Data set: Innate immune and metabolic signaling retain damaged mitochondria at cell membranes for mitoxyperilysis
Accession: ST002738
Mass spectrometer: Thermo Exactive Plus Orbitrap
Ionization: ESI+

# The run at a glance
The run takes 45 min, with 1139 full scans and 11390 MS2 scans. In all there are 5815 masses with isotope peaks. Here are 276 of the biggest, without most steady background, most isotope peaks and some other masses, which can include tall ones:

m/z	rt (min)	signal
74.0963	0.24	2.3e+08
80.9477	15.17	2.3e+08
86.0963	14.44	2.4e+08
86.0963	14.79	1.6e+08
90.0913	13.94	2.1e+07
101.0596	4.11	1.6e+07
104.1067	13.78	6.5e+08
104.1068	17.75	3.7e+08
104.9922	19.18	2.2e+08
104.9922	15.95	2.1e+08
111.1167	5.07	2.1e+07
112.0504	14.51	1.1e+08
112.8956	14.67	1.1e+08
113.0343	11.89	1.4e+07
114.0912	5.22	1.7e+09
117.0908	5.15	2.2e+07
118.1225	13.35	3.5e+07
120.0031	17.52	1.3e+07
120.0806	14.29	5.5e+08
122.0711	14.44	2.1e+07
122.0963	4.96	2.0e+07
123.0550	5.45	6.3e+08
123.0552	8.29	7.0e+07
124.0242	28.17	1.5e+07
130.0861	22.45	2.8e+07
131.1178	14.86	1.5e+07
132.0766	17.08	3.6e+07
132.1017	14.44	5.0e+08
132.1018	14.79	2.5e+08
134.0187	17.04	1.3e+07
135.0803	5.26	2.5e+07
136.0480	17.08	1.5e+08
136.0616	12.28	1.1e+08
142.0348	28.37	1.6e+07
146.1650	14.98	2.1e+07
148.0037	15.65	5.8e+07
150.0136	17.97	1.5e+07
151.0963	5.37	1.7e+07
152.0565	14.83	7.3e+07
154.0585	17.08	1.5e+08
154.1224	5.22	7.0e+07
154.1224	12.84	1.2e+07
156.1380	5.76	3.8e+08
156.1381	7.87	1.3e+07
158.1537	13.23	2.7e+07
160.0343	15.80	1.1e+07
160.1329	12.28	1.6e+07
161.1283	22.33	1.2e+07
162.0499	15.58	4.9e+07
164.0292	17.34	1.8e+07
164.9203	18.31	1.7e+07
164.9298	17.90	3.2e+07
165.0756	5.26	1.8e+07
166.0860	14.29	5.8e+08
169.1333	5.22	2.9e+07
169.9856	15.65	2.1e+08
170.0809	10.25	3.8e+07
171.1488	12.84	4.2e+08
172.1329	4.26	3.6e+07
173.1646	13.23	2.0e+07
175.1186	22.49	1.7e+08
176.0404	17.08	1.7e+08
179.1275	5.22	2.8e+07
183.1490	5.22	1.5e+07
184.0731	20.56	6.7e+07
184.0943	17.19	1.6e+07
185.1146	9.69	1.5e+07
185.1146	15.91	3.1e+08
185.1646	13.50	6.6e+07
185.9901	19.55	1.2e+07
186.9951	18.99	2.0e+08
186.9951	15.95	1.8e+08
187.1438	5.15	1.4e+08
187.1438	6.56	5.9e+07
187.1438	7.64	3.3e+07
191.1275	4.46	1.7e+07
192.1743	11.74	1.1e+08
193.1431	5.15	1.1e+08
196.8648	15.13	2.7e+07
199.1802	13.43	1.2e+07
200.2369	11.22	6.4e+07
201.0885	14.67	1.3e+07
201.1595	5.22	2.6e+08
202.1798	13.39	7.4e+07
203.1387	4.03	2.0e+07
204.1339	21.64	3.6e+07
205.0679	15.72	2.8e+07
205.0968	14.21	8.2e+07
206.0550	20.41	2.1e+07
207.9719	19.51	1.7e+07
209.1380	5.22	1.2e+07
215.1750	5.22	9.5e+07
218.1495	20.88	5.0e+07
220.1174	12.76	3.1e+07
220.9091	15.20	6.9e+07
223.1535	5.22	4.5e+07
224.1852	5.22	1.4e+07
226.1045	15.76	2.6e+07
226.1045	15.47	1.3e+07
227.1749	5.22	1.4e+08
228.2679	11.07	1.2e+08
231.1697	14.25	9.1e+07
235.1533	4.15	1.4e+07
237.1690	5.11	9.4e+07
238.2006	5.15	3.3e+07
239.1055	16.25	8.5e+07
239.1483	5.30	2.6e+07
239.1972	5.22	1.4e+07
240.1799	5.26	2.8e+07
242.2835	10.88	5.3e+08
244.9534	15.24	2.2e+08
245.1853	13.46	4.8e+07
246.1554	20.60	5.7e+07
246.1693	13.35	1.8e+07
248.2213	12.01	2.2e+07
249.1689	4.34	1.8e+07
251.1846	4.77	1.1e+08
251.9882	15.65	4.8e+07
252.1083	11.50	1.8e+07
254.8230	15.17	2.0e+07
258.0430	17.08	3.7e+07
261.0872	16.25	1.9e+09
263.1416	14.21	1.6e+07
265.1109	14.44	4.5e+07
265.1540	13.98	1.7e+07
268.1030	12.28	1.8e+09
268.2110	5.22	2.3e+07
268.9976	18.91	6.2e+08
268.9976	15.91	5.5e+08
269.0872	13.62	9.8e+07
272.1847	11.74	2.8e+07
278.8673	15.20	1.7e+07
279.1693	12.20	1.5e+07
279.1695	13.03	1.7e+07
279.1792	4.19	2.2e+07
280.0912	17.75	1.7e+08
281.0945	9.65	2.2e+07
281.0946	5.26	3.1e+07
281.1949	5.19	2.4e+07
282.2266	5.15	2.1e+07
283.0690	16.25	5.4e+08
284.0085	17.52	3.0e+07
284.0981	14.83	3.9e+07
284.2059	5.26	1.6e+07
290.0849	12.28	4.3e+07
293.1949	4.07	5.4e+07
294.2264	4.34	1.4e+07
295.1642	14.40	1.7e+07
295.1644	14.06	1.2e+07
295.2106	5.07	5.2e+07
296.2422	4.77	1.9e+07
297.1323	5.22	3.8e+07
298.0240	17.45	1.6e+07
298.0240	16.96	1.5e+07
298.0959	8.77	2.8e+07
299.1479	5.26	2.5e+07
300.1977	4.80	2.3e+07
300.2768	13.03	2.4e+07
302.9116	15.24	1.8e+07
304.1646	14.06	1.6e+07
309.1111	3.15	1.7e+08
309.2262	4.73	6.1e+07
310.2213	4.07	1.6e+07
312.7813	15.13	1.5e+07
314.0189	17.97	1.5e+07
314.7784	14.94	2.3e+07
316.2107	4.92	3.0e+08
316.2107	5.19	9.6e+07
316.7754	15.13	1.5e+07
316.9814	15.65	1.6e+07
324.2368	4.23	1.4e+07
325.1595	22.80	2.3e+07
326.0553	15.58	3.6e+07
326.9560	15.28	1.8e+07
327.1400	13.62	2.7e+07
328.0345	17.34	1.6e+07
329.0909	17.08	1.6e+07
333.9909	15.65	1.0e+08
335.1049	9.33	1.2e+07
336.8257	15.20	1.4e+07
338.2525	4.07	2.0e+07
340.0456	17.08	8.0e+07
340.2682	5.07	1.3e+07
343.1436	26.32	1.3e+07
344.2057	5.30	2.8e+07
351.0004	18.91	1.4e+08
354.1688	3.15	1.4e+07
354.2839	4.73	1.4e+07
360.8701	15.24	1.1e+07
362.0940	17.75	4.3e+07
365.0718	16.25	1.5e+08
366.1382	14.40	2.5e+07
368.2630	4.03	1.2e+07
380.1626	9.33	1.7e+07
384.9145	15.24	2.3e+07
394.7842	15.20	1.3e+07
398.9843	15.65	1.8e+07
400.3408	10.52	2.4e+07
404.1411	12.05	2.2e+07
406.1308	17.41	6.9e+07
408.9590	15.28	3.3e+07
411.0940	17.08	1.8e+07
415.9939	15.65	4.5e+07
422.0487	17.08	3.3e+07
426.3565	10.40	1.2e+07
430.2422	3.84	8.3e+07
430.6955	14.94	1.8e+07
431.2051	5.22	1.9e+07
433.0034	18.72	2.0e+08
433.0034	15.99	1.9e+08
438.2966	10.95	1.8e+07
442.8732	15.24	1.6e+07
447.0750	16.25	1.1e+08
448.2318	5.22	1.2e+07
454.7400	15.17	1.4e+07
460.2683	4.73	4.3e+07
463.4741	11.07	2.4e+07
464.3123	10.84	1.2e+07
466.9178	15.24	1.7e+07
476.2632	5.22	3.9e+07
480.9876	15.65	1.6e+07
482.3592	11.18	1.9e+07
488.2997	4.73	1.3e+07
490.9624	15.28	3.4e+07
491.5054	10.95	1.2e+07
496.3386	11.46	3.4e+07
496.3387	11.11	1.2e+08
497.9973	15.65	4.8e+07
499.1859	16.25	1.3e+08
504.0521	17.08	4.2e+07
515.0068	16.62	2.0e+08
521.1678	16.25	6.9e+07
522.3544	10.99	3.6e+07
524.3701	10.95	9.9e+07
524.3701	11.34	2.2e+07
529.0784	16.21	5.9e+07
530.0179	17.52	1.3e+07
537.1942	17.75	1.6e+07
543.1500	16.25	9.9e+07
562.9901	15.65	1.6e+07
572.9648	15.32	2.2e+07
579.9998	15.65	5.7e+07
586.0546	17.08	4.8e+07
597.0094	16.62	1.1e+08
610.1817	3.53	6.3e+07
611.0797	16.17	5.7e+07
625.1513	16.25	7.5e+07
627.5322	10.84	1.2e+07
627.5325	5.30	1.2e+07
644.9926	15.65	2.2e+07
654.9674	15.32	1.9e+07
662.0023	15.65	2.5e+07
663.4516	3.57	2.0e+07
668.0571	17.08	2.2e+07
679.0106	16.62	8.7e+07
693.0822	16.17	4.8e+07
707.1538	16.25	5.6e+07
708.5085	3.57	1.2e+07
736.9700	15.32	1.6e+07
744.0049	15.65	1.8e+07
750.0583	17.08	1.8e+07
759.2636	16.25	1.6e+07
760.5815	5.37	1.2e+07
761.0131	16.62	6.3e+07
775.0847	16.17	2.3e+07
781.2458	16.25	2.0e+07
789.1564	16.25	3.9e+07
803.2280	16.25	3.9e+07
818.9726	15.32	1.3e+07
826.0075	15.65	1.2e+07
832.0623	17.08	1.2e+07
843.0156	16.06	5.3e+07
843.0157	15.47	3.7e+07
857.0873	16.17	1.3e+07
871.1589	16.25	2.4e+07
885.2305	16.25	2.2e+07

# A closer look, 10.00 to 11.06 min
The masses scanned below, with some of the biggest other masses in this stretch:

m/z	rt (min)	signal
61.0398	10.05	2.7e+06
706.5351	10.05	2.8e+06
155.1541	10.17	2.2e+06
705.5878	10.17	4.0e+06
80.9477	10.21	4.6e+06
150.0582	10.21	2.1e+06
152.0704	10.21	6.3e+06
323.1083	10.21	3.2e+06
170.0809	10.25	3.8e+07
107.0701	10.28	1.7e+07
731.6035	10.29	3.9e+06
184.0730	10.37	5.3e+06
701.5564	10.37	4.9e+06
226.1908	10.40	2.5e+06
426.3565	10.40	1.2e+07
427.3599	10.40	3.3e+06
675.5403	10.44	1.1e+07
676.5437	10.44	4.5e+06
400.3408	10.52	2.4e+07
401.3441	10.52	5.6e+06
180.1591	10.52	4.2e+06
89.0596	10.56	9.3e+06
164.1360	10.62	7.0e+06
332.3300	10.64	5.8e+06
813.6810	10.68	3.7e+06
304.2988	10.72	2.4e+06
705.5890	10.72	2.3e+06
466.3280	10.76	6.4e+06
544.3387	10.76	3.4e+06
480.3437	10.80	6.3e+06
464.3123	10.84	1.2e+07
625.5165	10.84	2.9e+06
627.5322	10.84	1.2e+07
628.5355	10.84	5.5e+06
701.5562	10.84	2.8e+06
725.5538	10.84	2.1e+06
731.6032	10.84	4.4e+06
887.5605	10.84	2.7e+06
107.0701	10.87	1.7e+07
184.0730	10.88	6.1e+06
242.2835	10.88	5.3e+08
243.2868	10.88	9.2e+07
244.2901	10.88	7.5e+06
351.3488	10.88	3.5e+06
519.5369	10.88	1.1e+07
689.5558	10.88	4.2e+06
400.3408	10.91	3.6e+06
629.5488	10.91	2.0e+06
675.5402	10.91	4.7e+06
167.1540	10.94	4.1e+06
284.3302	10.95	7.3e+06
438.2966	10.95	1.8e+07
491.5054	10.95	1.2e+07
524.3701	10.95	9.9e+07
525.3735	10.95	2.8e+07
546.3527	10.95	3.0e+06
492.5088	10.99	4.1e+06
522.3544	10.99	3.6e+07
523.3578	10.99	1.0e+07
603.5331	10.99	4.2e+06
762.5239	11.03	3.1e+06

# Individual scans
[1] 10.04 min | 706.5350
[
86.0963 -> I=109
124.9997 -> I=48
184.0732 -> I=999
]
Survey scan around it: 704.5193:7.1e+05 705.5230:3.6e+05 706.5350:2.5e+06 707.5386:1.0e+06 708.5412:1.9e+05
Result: Lipid: PC 30:0 (C38H76NO8P, [M+H]+).
Fragment ions: m/z 86.0963 C5H12N+ | m/z 124.9997 C2H6O4P+ | m/z 184.0732 C5H15NO4P+

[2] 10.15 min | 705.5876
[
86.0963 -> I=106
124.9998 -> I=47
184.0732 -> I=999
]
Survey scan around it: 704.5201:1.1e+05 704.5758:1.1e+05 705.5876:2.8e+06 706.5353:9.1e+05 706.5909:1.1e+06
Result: Fragments are those of a sphingomyelin. Mass fits SM 34:0;O2, C39H81N2O6P, as [M+H]+.
Fragment ions: m/z 86.0963 C5H12N+ | m/z 124.9998 C2H6O4P+ | m/z 184.0732 C5H15NO4P+

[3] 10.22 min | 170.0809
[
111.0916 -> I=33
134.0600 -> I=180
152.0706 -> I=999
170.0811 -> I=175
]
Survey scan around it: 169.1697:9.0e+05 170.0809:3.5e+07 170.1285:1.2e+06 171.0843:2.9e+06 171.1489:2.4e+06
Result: Best structure, with high confidence: pyridoxine, Cc1ncc(CO)c(CO)c1O (C8H11NO3, [M+H]+). Class: Pyridines and derivatives.
Fragment ions: m/z 134.0600 C8H8NO+ | m/z 152.0706 C8H10NO2+ | m/z 170.0811 C8H12NO3+ (precursor)
Chance of each structure for C8H11NO3 [M+H]+: pyridoxine, Cc1ncc(CO)c(CO)c1O (91%) | something else (9%)

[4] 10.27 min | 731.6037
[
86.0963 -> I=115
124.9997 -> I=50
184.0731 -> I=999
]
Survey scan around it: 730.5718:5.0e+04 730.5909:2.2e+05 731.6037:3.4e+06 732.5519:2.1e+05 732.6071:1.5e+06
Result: Level 3: SM 36:1;O2 | C41H83N2O6P | [M+H]+.
Fragment ions: m/z 86.0963 C5H12N+ | m/z 124.9997 C2H6O4P+ | m/z 184.0731 C5H15NO4P+

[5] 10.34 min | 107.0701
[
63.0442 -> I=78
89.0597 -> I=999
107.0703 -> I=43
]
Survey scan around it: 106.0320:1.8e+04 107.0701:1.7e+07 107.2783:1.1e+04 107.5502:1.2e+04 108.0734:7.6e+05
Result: Composition C4H11O3+; not identified further.
Fragment ions: m/z 63.0442 C2H7O2+ | m/z 89.0597 C4H9O2+ | m/z 107.0703 C4H11O3+ (precursor)
Chance of each structure for C4H10O3 [M+H]+: Diethylene glycol, OCCOCCO (11%) | 1,2,4-Butanetriol, OCCC(O)CO (8%) | 3-methoxypropane-1,2-diol, COCC(O)CO (4%) | something else (77%)

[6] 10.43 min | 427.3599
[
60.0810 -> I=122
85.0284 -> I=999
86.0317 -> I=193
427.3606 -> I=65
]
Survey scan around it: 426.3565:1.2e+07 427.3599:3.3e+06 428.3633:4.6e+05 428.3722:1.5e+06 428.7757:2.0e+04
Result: Composition C25H48NO4+; not identified further. Class: Fatty Acyls. The selected precursor is its M+1 isotope peak.

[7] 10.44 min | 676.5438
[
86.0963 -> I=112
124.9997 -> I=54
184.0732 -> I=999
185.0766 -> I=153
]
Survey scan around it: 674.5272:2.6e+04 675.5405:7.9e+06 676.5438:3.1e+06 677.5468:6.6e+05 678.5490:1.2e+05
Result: Composition C37H76N2O6P+; not identified further. The selected precursor is its M+1 isotope peak.

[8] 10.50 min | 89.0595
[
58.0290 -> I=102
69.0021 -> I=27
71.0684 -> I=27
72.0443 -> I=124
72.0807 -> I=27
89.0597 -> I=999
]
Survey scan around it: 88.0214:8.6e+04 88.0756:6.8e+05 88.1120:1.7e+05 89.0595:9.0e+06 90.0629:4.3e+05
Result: Ion formula probably C4H9O2+. May be an in-source fragment.

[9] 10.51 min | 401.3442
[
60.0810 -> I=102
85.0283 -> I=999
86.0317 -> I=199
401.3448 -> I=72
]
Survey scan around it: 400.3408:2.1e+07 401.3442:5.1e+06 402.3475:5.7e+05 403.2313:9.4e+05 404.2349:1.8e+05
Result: Composition C23H46NO4+; not identified further. Class: Fatty Acyls. The selected precursor is its M+1 isotope peak.

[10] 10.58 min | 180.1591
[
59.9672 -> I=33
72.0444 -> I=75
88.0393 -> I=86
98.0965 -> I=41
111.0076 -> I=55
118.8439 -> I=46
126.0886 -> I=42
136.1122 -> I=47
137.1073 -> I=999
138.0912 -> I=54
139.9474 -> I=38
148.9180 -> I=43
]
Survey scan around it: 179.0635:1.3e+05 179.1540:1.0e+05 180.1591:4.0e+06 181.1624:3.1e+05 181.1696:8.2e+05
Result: Unassigned.

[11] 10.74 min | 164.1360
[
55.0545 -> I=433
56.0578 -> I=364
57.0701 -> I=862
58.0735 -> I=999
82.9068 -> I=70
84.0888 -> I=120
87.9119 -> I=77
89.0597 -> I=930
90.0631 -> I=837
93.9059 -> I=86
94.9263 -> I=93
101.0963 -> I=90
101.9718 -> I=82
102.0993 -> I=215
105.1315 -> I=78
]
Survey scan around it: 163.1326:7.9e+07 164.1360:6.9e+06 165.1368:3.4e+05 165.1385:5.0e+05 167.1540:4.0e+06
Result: Unassigned.

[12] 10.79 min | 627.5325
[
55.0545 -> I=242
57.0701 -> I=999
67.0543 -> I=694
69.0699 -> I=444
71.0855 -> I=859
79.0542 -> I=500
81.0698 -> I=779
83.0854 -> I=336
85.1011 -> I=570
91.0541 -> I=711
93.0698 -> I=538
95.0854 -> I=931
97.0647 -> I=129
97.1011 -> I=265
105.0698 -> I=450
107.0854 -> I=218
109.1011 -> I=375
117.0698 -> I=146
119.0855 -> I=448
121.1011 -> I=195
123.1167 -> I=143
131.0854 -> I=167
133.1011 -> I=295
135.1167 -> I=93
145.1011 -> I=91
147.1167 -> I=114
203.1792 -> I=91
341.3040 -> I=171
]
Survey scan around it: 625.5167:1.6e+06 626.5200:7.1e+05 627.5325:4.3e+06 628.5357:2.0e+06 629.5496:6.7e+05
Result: Ion formula probably C41H71O4+.
Fragment ions: m/z 55.0545 C4H7+ | m/z 57.0701 C4H9+ | m/z 67.0543 C5H7+ | m/z 69.0699 C5H9+ | m/z 71.0855 C5H11+ | m/z 79.0542 C6H7+ | m/z 81.0698 C6H9+ | m/z 83.0854 C6H11+ | m/z 85.1011 C6H13+ | m/z 91.0541 C7H7+ | m/z 93.0698 C7H9+ | m/z 95.0854 C7H11+ | m/z 97.0647 C6H9O+ | m/z 97.1011 C7H13+ | m/z 105.0698 C8H9+ | m/z 107.0854 C8H11+ | m/z 109.1011 C8H13+ | m/z 117.0698 C9H9+ | m/z 119.0855 C9H11+ | m/z 121.1011 C9H13+ | m/z 123.1167 C9H15+ | m/z 131.0854 C10H11+ | m/z 133.1011 C10H13+ | m/z 135.1167 C10H15+ | m/z 145.1011 C11H13+ | m/z 147.1167 C11H15+ | m/z 203.1792 C15H23+ | m/z 341.3040 C21H41O3+

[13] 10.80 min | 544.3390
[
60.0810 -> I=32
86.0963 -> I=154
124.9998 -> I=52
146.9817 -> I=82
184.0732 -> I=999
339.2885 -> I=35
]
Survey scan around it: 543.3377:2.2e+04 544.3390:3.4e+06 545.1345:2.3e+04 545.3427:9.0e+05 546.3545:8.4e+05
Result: Tentatively the lipid LPC 20:4 (C28H50NO7P, [M+H]+).
Fragment ions: m/z 86.0963 C5H12N+ | m/z 124.9998 C2H6O4P+ | m/z 184.0732 C5H15NO4P+

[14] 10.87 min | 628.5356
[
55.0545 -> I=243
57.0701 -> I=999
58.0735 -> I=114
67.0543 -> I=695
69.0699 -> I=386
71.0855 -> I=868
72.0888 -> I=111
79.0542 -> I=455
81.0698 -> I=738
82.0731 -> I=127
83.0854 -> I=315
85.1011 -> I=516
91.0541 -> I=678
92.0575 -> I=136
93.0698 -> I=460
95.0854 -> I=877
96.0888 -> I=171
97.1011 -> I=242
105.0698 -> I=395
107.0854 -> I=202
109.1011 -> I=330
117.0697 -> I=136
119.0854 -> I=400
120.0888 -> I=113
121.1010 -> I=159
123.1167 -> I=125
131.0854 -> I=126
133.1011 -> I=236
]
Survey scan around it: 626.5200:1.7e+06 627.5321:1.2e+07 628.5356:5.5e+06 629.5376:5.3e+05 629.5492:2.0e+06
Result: Fragments with one fitting formula: 133.1011 C10H13+, 131.0854 C10H11+, 123.1167 C9H15+, 121.1010 C9H13+, 119.0854 C9H11+, 117.0697 C9H9+, 109.1011 C8H13+, 107.0854 C8H11+, 105.0698 C8H9+, 97.1011 C7H13+, 95.0854 C7H11+, 93.0698 C7H9+, 91.0541 C7H7+, 85.1011 C6H13+, 83.0854 C6H11+, 81.0698 C6H9+, 79.0542 C6H7+, 71.0855 C5H11+, 69.0699 C5H9+, 67.0543 C5H7+, 57.0701 C4H9+, 55.0545 C4H7+. Often a marker: 91.0541 (benzyl or tropylium); isomers are possible.

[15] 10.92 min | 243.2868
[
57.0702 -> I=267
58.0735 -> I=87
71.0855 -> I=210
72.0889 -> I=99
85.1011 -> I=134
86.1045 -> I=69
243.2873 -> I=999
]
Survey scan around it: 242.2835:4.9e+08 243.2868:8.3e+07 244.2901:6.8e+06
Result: Composition C16H36N+; not identified further. Class: Organonitrogen compounds. The selected precursor is its M+1 isotope peak.

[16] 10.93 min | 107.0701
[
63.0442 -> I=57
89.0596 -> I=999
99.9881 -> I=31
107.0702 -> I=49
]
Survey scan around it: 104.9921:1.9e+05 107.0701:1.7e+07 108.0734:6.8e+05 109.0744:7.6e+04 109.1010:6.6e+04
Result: C4H11O3+; most likely C4H10O3 as [M+H]+. No structure assigned.
Fragment ions: m/z 63.0442 C2H7O2+ | m/z 89.0596 C4H9O2+ | m/z 107.0702 C4H11O3+ (precursor)
Chance of each structure for C4H10O3 [M+H]+: Diethylene glycol, OCCOCCO (38%) | 1,2,4-Butanetriol, OCCC(O)CO (24%) | 3-methoxypropane-1,2-diol, COCC(O)CO (10%) | something else (28%)

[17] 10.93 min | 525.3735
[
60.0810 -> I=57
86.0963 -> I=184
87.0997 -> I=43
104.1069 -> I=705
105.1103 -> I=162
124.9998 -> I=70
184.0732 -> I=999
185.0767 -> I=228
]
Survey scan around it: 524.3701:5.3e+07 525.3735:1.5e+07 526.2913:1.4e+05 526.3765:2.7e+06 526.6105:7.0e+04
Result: Composition C26H55NO7P+; not identified further. Class: Glycerophospholipids. The selected precursor is its M+1 isotope peak.

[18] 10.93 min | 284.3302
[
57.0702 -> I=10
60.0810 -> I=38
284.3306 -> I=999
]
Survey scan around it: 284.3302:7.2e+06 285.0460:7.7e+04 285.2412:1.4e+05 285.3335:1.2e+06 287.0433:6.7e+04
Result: C19H42N+; most likely C19H42N as [M]+. No structure assigned. Class: Organonitrogen compounds.
Fragment ions: m/z 57.0702 C4H9+ | m/z 60.0810 C3H10N+ | m/z 284.3306 C19H42N+ (precursor)
Chance of each structure for C19H42N [M]+: cetrimonium, CCCCCCCCCCCCCCCC[N+](C)(C)C (17%) | something else (83%)

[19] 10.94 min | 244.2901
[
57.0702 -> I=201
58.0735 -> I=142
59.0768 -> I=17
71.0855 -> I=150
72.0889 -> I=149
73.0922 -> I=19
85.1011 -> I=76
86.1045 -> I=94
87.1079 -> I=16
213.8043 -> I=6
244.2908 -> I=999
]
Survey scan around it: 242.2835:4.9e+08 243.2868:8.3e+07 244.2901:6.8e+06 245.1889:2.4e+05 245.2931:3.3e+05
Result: Ion formula probably C16H36N+. Class: Organonitrogen compounds. The selected precursor is its M+2 isotope peak.

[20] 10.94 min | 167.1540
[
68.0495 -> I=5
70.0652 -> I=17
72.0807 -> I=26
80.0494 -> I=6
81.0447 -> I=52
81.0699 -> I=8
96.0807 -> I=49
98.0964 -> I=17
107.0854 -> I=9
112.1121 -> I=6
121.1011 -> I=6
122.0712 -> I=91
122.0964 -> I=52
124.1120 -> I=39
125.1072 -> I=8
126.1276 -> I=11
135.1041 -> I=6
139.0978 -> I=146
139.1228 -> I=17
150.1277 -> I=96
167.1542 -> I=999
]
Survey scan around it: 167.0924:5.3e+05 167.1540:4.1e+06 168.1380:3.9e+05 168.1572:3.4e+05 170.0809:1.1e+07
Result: Ion formula probably C10H19N2+. Class: Organonitrogen compounds.
Fragment ions: m/z 70.0652 C4H8N+ | m/z 72.0807 C4H10N+ | m/z 81.0447 C4H5N2+ | m/z 81.0699 C6H9+ | m/z 96.0807 C6H10N+ | m/z 98.0964 C6H12N+ | m/z 107.0854 C8H11+ | m/z 112.1121 C7H14N+ | m/z 122.0964 C8H12N+ | m/z 124.1120 C8H14N+ | m/z 125.1072 C7H13N2+ | m/z 126.1276 C8H16N+ | m/z 139.1228 C8H15N2+ | m/z 150.1277 C10H16N+ | m/z 167.1542 C10H19N2+ (precursor)

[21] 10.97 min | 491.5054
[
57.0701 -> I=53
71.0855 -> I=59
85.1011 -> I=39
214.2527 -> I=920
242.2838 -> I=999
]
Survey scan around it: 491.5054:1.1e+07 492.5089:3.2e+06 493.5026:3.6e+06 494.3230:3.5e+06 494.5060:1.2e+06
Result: Fragments with one fitting formula: 71.0855 C5H11+, 57.0701 C4H9+.

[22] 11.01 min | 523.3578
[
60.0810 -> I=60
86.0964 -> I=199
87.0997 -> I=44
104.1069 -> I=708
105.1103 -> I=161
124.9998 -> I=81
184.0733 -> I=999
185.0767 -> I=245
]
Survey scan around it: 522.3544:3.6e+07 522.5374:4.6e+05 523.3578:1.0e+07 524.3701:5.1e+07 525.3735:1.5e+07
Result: Composition C26H53NO7P+; not identified further. Class: Glycerophospholipids. The selected precursor is its M+1 isotope peak.

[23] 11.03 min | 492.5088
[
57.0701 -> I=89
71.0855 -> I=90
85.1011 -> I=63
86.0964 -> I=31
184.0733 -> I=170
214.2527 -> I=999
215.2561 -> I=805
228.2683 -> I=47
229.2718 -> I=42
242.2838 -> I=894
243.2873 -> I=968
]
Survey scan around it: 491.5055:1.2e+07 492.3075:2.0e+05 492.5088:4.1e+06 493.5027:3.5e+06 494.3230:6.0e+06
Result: Fragments with one fitting formula: 85.1011 C6H13+, 71.0855 C5H11+, 57.0701 C4H9+.

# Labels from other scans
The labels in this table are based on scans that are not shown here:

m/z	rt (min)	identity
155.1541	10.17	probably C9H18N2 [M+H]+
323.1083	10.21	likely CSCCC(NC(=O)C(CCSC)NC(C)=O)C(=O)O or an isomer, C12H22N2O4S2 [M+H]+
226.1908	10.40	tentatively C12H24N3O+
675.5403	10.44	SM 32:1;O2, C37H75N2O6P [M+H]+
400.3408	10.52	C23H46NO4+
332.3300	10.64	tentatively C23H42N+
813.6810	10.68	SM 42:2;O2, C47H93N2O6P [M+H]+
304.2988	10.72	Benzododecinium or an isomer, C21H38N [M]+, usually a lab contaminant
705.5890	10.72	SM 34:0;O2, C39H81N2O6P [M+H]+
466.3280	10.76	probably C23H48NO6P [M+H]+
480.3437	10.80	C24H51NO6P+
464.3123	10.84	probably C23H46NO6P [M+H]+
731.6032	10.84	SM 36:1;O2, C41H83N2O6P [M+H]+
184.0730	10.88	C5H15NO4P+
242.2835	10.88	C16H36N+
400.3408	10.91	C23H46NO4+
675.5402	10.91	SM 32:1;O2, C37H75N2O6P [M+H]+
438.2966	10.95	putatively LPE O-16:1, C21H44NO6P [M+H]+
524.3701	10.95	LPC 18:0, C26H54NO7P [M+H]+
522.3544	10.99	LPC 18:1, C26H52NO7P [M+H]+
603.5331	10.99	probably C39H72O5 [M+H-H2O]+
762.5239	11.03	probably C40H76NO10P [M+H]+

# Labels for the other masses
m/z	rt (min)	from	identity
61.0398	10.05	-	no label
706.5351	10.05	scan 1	PC 30:0, C38H76NO8P [M+H]+
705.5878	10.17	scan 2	SM 34:0;O2, C39H81N2O6P [M+H]+
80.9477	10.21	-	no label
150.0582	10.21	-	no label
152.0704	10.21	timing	probably [M+H-H2O]+ of the molecule that gives 170.0809 (pyridoxine)
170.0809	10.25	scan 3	pyridoxine, C8H11NO3 [M+H]+
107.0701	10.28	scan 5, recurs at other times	C4H11O3+ (perhaps background, or a peak's tail)
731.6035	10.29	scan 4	SM 36:1;O2, C41H83N2O6P [M+H]+
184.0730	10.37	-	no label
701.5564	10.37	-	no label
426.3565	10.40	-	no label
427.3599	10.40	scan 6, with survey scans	probably an isotope peak of 426.3565
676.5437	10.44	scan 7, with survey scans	probably an isotope peak of 675.5403
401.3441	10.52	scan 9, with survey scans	probably an isotope peak of 400.3408
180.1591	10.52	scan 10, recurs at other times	no label (perhaps background, or a peak's tail)
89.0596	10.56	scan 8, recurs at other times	tentatively C4H9O2+ (perhaps background, or a peak's tail)
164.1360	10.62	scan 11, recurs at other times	no label (perhaps background, or a peak's tail)
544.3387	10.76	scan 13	tentatively LPC 20:4, C28H50NO7P [M+H]+
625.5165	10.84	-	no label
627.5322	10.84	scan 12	tentatively C41H71O4+
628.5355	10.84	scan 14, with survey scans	probably an isotope peak of 627.5322
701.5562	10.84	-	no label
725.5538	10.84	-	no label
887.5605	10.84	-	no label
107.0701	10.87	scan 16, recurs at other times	probably C4H10O3 [M+H]+ (perhaps background, or a peak's tail)
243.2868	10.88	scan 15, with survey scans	probably an isotope peak of 242.2835
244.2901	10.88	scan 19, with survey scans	probably an isotope peak of 242.2835
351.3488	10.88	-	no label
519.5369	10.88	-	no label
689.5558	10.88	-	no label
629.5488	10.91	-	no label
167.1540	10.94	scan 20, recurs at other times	tentatively C10H19N2+ (perhaps background, or a peak's tail)
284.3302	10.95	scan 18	probably C19H42N [M]+
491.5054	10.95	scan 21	no label
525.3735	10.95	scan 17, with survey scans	probably an isotope peak of 524.3701
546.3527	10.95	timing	probably [M+Na]+ of the molecule that gives 524.3701 (LPC 18:0)
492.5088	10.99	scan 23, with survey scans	probably an isotope peak of 491.5054
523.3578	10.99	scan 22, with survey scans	probably an isotope peak of 522.3544

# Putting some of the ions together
- At 10.25 min, 2 masses probably come from one molecule, pyridoxine (C8H11NO3): 170.0809 [M+H]+ and 152.0704 [M+H-H2O]+.
- At 10.95 min, 2 masses probably come from one molecule, LPC 18:0 (C26H54NO7P): 524.3701 [M+H]+ and 546.3527 [M+Na]+.